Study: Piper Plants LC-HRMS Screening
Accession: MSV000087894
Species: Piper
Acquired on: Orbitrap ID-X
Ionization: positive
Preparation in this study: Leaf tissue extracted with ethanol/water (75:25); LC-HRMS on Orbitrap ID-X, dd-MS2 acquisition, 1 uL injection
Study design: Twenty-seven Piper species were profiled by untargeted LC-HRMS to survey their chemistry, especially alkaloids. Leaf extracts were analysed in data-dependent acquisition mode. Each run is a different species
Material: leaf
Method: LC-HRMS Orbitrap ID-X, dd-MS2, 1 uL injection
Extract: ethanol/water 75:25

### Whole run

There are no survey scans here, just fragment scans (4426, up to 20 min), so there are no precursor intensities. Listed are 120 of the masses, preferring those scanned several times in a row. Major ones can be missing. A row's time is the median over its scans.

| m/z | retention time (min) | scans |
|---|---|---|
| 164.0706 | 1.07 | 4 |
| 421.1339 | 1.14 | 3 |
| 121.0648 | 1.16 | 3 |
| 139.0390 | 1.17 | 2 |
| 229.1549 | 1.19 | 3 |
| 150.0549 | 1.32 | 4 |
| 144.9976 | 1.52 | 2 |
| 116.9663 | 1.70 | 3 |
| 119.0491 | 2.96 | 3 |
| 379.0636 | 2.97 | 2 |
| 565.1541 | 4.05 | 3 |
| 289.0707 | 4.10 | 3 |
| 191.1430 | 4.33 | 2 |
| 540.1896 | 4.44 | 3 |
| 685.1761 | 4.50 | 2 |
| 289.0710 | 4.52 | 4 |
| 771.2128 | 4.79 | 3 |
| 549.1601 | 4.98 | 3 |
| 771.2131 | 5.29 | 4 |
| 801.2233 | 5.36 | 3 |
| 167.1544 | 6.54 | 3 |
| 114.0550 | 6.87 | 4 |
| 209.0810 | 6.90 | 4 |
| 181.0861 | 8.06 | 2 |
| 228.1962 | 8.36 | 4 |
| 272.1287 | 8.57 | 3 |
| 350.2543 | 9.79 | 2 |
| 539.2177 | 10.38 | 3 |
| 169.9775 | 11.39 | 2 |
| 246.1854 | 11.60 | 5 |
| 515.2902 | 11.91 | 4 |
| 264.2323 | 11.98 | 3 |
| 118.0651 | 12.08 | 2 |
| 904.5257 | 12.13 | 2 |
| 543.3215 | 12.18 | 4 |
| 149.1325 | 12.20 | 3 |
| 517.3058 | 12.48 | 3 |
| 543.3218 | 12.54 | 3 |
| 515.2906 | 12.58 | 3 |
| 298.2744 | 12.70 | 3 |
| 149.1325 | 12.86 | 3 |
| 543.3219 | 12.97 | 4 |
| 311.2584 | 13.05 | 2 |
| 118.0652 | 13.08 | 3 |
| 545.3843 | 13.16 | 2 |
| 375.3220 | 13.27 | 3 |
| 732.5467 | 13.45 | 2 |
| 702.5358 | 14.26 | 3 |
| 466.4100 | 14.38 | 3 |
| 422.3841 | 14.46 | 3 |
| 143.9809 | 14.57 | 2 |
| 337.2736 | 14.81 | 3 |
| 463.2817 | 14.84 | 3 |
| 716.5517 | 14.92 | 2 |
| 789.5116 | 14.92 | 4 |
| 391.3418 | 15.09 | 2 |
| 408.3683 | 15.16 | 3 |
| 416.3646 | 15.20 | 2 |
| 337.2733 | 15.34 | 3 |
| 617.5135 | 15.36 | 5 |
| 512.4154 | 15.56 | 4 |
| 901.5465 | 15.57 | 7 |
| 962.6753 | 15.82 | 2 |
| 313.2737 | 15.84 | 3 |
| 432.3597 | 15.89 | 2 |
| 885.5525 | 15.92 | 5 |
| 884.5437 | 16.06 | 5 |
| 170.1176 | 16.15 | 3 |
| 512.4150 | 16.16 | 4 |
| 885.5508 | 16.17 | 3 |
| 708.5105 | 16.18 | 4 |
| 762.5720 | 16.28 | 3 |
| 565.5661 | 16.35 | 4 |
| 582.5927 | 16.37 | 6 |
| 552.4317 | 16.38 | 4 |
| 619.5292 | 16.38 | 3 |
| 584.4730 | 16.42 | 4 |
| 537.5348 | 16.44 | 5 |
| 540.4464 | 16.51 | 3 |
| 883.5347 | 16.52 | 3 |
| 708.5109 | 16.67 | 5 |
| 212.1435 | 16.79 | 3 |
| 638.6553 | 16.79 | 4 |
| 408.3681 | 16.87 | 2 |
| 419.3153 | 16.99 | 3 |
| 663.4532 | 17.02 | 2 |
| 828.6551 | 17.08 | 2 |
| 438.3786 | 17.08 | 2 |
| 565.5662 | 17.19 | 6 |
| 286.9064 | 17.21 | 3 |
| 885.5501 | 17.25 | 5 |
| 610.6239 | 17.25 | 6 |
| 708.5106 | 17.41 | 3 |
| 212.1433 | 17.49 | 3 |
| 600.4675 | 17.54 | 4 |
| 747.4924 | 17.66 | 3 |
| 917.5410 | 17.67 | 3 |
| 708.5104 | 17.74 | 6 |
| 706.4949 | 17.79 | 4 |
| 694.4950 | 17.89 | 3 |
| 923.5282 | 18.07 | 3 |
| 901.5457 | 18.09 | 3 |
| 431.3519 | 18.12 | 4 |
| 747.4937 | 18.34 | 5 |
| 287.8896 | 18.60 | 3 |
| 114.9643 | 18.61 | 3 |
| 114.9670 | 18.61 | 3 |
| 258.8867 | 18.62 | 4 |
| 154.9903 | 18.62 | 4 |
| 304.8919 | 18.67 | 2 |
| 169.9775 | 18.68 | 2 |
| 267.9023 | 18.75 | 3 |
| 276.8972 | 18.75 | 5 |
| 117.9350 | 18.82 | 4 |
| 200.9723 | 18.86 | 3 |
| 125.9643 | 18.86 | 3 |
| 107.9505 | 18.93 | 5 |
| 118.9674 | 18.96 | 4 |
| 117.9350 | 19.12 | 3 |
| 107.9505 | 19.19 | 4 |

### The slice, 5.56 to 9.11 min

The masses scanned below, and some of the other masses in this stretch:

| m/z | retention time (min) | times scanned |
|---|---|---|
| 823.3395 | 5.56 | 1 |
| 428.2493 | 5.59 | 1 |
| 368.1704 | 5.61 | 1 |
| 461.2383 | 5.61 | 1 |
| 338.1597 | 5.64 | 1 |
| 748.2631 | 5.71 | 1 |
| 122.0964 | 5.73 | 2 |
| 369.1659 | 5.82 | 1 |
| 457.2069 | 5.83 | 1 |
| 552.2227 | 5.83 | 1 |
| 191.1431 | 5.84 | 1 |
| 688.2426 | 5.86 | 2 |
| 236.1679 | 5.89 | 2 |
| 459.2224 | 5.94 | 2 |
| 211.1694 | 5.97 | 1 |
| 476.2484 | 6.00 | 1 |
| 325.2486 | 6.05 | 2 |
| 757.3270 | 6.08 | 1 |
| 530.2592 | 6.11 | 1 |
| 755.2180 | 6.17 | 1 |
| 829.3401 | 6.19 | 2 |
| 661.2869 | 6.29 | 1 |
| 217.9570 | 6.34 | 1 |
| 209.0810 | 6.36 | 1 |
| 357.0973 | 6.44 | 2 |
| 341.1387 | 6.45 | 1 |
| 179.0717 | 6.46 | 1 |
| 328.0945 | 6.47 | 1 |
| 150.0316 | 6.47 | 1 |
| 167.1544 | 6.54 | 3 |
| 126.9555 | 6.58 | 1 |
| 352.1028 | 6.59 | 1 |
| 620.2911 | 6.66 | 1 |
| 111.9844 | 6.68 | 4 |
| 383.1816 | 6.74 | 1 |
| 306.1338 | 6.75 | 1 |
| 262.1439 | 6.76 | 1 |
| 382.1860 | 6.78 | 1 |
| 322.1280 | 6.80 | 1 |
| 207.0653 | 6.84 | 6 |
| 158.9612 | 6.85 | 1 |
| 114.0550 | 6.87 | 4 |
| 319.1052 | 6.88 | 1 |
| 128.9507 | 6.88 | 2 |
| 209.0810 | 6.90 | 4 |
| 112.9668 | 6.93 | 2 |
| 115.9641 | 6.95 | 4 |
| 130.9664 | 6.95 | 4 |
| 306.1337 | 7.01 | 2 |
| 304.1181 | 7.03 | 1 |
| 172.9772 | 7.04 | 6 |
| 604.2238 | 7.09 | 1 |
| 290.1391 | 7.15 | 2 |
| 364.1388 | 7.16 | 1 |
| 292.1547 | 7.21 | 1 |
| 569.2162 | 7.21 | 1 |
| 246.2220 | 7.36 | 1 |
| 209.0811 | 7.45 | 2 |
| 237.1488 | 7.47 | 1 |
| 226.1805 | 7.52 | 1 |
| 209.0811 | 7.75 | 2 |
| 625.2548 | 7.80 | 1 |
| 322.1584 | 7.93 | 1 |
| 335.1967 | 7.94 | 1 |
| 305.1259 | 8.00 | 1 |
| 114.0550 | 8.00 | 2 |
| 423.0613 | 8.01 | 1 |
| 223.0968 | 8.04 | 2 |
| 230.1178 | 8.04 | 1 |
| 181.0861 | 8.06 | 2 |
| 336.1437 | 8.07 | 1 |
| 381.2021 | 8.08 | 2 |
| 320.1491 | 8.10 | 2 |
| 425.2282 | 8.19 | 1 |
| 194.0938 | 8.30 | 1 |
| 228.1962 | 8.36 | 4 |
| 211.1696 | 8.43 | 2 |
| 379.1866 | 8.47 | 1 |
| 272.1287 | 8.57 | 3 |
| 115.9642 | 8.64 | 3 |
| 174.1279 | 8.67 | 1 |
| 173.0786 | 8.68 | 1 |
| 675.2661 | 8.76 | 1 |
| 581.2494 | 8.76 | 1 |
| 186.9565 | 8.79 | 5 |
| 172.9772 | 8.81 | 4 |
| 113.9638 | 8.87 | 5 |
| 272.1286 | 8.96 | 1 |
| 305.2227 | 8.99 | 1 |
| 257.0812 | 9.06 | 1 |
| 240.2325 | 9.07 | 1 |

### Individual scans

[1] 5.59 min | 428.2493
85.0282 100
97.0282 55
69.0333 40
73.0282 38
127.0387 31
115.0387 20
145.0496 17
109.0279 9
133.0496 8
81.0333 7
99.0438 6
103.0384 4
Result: Fragments: 97.0282 C5H5O2+, 85.0282 C4H5O2+, 73.0282 C3H5O2+, 69.0333 C4H5O+. Likely formula C18H34O10 ([M+NH4]+, ion C18H38NO10+). Class: Fatty Acyls.
Chance of each structure for C18H34O10 [M+NH4]+:
  20% CCCCCCCOC1OC(COC2OCC(O)C(O)C2O)C(O)C(O)C1O (in silico)
  80% none of these

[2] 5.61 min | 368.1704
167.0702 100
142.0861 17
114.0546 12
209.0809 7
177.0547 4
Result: The ion is C18H26NO7+.

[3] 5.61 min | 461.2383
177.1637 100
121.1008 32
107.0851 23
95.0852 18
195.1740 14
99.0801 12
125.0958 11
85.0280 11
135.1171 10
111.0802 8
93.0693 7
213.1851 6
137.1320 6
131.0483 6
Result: The ion is C22H37O10+.

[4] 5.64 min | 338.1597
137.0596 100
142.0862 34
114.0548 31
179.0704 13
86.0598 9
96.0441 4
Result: The ion is C17H24NO6+.

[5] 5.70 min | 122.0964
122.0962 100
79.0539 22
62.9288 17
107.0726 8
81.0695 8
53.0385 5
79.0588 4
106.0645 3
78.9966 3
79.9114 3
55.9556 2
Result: Peaks explained: 106.0645 C7H8N+, 81.0695 C6H9+, 79.0539 C6H7+, 53.0385 C4H5+. The ion is C8H12N+. Class: Pyridines and derivatives.

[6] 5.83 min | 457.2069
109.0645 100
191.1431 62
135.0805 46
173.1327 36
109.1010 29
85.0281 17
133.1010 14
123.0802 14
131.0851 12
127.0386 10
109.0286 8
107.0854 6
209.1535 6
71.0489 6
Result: Assigned ions: 191.1431 C13H19O+, 135.0805 C9H11O+, 109.0645 C7H9O+. The ion is C22H33O10+.

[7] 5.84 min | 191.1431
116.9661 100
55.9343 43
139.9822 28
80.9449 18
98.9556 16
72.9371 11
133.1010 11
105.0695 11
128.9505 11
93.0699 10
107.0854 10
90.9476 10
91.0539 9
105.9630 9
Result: The ion is C13H19O+. This scan alone may not settle the call. Some main peaks are unassigned, so the spectrum may be mixed.

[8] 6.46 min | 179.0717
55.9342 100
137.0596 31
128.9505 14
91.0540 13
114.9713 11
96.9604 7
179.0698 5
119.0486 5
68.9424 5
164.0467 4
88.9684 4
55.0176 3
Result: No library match. No confident formula. By mass alone: 137.0596 C8H9O2+, 91.0540 C7H7+.

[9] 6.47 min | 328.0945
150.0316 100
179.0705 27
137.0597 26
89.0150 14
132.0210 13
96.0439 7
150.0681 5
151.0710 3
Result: Tentative composition C16H19KNO4+. Another ion of the same compound would help confirm this.

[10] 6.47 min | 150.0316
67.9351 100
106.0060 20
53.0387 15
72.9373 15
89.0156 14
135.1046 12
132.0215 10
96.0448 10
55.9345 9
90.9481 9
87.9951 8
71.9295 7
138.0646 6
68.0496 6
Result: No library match. No confident formula. Losses from the precursor: H2O to 132.0215. By mass alone: 68.0496 C4H6N+, 53.0387 C4H5+.

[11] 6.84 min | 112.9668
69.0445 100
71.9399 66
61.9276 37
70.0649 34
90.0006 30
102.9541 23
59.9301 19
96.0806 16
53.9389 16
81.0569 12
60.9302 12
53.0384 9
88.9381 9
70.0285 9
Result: Reads as inorganic or metal-containing ion.

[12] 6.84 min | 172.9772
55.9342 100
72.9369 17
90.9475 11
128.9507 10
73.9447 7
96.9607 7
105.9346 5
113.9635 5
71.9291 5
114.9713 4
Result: Reads as inorganic or metal-containing ion.

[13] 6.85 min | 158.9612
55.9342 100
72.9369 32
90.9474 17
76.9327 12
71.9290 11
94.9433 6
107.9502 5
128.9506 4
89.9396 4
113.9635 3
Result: Reads as inorganic or metal-containing ion.

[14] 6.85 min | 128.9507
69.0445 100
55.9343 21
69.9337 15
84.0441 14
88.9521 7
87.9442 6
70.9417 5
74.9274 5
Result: Tentative composition C2H3Cl2O2+. This spectrum alone may not be enough to confirm it. Some main peaks are unassigned, so the spectrum may be mixed.

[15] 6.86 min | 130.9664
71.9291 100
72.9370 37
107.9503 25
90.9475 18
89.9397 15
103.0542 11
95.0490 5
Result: Reads as inorganic or metal-containing ion.

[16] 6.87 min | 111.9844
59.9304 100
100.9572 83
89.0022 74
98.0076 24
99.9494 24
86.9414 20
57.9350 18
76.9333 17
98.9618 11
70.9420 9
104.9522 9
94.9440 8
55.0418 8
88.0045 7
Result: Reads as inorganic or metal-containing ion.

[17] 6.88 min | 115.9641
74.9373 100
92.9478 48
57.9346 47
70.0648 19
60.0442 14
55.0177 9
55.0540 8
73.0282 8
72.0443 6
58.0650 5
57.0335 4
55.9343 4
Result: Reads as nickel adduct ion (NiC2H4NO+).

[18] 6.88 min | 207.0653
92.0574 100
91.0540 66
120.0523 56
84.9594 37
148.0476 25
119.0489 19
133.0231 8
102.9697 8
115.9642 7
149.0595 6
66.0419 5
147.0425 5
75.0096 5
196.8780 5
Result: Tentative composition C11H11O4+. Some main peaks are unassigned, so the spectrum may be mixed.

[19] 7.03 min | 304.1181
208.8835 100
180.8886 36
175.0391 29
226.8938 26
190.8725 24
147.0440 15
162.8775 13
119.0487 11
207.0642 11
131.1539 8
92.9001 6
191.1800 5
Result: Assigned product ions: 207.0642 C11H11O4+, 175.0391 C10H7O3+, 147.0440 C9H7O2+, 119.0487 C8H7O+. Tentative composition C16H18NO5+. Some main peaks are unassigned, so the spectrum may be mixed.

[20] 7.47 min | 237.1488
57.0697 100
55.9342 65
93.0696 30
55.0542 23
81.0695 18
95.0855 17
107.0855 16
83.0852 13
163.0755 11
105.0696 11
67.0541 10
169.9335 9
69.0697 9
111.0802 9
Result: Likely formula C14H20O3 ([M+H]+, ion C14H21O3+).

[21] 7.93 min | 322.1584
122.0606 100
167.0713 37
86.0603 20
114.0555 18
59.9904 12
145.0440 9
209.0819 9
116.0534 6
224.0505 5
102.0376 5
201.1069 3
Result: Tentatively CC(C)N1C(=O)N(c2ccc(O)cc2)CSC1=NC(C)(C)C or a related isomer (C16H23N3O2S, [M+H]+).
Chance of each structure for C16H23N3O2S [M+H]+:
  13% CC(C)N1C(=O)N(c2ccc(O)cc2)CSC1=NC(C)(C)C
  4% CC(C)N1C(=O)N(c2cccc(O)c2)CSC1=NC(C)(C)C (in silico)
  83% none of these

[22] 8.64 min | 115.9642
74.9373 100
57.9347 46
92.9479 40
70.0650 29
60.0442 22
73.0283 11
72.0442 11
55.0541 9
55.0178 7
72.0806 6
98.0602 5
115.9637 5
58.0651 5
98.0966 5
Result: Reads as nickel adduct ion (NiC2H4NO+).

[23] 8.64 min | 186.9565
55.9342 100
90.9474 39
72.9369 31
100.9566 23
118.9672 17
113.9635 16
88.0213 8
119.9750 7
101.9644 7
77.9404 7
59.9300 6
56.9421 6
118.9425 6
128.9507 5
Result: Reads as inorganic or metal-containing ion.

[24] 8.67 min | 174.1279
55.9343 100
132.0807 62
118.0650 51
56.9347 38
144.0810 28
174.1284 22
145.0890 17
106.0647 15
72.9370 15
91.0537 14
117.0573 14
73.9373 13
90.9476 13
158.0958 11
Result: Fragments: 144.0810 C10H10N+, 132.0807 C9H10N+, 118.0650 C8H8N+. Likely formula C12H15N ([M+H]+, ion C12H16N+).
Chance of each structure for C12H15N [M+H]+:
  46% 2,2,4-Trimethyl-1,2-dihydroquinoline, CC1=CC(C)(C)Nc2ccccc21
  6% 2,2,3-trimethyl-1H-quinoline, CC1=Cc2ccccc2NC1(C)C
  48% none of these

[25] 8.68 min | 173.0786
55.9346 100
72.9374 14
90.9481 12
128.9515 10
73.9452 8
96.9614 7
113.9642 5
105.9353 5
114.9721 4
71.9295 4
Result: Reads as inorganic or metal-containing ion.

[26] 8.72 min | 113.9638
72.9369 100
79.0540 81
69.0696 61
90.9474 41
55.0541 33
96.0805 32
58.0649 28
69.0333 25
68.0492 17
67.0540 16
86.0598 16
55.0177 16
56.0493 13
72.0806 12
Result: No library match. No confident formula.

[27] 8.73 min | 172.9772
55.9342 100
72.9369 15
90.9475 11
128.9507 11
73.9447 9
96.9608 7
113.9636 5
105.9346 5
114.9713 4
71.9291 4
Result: Reads as inorganic or metal-containing ion.

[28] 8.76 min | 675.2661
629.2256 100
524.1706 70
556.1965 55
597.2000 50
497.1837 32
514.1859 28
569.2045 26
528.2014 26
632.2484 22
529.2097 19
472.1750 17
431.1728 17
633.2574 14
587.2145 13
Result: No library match. Formula candidates: C35H39N4O10+, score 0.19.

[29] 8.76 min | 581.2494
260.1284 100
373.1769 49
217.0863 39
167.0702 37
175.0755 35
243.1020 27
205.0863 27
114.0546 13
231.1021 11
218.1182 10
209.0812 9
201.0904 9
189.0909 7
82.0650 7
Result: Tentatively COc1cc2c(cc1C1C(C(=O)N3CCCC3)C(c3cc4c(c(OC)c3OC)OCO4)C1C(=O)N1CCCC1)OCO2 or a related isomer (C31H36N2O9, [M+H]+). Class: Benzodioxoles. This scan alone may not settle the call.
Chance of each structure for C31H36N2O9 [M+H]+:
  24% COc1cc2c(cc1C1C(C(=O)N3CCCC3)C(c3cc4c(c(OC)c3OC)OCO4)C1C(=O)N1CCCC1)OCO2
  76% none of these

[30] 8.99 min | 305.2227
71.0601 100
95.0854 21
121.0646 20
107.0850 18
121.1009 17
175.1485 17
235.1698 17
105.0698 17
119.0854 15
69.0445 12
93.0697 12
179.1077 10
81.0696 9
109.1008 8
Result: Tentative composition C18H29N2O2+. Another ion of the same compound would help confirm this.

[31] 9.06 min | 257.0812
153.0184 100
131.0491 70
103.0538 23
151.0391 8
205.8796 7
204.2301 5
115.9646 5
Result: Likely formula C15H12O4 ([M+H]+, ion C15H13O4+).
Chance of each structure for C15H12O4 [M+H]+:
  12% O=C1CC(=C2C=CCC=C2)Oc2cc(O)cc(O)c21 (in silico)
  8% O=C1C=C(O)CC(=O)C1=C(O)C=Cc1ccccc1 (in silico)
  80% none of these

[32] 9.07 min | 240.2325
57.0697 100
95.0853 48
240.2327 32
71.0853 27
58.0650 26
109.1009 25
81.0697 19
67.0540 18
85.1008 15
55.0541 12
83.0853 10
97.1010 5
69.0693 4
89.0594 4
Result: The ion is C15H30NO+.

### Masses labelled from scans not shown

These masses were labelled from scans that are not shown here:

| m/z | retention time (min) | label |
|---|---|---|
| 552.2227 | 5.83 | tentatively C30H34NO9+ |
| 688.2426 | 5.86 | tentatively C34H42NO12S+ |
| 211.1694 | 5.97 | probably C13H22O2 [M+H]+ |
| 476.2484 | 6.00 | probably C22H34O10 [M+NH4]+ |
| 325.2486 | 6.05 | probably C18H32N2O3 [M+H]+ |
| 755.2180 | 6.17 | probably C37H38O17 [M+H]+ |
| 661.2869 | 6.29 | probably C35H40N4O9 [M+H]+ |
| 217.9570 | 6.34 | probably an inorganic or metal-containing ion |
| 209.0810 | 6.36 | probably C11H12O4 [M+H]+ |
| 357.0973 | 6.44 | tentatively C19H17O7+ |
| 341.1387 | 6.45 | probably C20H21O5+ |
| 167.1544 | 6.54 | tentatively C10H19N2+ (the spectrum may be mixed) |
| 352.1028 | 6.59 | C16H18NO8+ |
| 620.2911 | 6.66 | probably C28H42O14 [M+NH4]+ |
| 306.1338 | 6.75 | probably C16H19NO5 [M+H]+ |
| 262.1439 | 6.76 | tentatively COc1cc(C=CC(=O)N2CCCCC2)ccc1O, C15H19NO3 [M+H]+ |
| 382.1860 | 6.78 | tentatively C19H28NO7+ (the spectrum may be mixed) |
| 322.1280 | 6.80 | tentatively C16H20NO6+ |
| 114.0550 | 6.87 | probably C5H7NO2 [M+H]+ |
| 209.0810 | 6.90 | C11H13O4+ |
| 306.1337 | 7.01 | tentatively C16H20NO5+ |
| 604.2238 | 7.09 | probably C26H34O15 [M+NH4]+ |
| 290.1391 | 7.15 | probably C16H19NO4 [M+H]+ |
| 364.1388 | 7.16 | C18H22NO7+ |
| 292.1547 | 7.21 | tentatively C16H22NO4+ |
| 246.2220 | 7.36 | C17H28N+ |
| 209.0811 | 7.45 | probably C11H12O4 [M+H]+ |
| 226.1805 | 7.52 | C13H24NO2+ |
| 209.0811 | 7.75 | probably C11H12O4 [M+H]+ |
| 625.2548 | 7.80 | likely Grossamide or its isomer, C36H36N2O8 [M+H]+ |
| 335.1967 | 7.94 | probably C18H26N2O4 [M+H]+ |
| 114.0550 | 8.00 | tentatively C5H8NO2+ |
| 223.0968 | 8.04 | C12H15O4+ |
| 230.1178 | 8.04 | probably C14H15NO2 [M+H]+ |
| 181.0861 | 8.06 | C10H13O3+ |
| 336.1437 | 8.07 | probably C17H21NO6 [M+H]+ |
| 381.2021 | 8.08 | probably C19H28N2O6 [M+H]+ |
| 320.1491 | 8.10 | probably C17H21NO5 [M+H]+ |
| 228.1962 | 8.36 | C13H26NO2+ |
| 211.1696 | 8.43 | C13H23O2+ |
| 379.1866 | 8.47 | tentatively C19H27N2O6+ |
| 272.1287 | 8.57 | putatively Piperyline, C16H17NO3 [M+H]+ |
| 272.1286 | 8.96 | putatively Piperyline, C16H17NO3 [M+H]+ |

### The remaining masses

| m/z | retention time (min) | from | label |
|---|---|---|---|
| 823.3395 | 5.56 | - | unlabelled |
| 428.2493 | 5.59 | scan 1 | probably C18H34O10 [M+NH4]+ |
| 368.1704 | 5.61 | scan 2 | C18H26NO7+ |
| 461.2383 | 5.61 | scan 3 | C22H37O10+ |
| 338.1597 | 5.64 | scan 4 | C17H24NO6+ |
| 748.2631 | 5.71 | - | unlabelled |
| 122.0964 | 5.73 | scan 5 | C8H12N+ |
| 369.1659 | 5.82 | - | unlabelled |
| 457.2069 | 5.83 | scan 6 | C22H33O10+ |
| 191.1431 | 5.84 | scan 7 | probably C13H19O+ (the spectrum may be mixed) |
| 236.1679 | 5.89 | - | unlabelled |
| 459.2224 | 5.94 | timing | probably [M+H]+ of the molecule that gives 476.2484 (C22H34O10) |
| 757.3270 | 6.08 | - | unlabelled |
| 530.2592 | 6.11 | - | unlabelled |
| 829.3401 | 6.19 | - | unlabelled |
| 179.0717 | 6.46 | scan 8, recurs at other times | unlabelled (perhaps background, or a peak's tail) |
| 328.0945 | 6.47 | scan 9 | tentatively C16H19KNO4+ |
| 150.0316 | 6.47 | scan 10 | unlabelled |
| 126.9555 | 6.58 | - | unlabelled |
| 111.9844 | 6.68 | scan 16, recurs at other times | probably an inorganic or metal-containing ion (perhaps background, or a peak's tail) |
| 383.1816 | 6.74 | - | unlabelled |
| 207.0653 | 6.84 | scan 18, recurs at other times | tentatively C11H11O4+ (the spectrum may be mixed) (perhaps background, or a peak's tail) |
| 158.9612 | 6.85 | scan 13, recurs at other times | probably an inorganic or metal-containing ion (perhaps background, or a peak's tail) |
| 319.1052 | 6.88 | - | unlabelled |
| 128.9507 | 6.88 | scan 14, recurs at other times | tentatively C2H3Cl2O2+ (the spectrum may be mixed) (perhaps background, or a peak's tail) |
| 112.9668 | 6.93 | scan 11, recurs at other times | probably an inorganic or metal-containing ion (perhaps background, or a peak's tail) |
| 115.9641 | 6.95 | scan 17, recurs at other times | probably a nickel adduct ion (perhaps background, or a peak's tail) |
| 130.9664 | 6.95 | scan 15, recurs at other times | probably an inorganic or metal-containing ion (perhaps background, or a peak's tail) |
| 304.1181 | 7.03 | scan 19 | tentatively C16H18NO5+ (the spectrum may be mixed) |
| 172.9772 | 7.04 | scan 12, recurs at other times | probably an inorganic or metal-containing ion (perhaps background, or a peak's tail) |
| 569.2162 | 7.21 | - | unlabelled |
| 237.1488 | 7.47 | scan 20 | probably C14H20O3 [M+H]+ |
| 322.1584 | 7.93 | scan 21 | tentatively CC(C)N1C(=O)N(c2ccc(O)cc2)CSC1=NC(C)(C)C or an isomer, C16H23N3O2S [M+H]+ |
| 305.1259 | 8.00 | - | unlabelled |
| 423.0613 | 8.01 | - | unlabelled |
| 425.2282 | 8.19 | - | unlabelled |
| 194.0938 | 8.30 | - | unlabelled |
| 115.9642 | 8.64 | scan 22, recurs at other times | probably a nickel adduct ion (perhaps background, or a peak's tail) |
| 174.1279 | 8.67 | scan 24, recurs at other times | probably C12H15N [M+H]+ (perhaps background, or a peak's tail) |
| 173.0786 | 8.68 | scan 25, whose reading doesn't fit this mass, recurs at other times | unlabelled (perhaps background, or a peak's tail) |
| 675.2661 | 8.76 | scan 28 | unlabelled |
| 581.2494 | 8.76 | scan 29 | tentatively COc1cc2c(cc1C1C(C(=O)N3CCCC3)C(c3cc4c(c(OC)c3OC)OCO4)C1C(=O)N1CCCC1)OCO2 or an isomer, C31H36N2O9 [M+H]+ |
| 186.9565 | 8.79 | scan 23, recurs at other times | probably an inorganic or metal-containing ion (perhaps background, or a peak's tail) |
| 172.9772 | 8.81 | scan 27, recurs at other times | probably an inorganic or metal-containing ion (perhaps background, or a peak's tail) |
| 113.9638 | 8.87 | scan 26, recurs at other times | unlabelled (perhaps background, or a peak's tail) |
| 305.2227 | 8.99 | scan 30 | tentatively C18H29N2O2+ |
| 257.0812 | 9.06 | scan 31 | probably C15H12O4 [M+H]+ |
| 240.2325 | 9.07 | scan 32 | C15H30NO+ |

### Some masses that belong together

- At 6.00 min, 2 masses probably come from one molecule, C22H34O10: 476.2484 [M+NH4]+ and 459.2224 [M+H]+.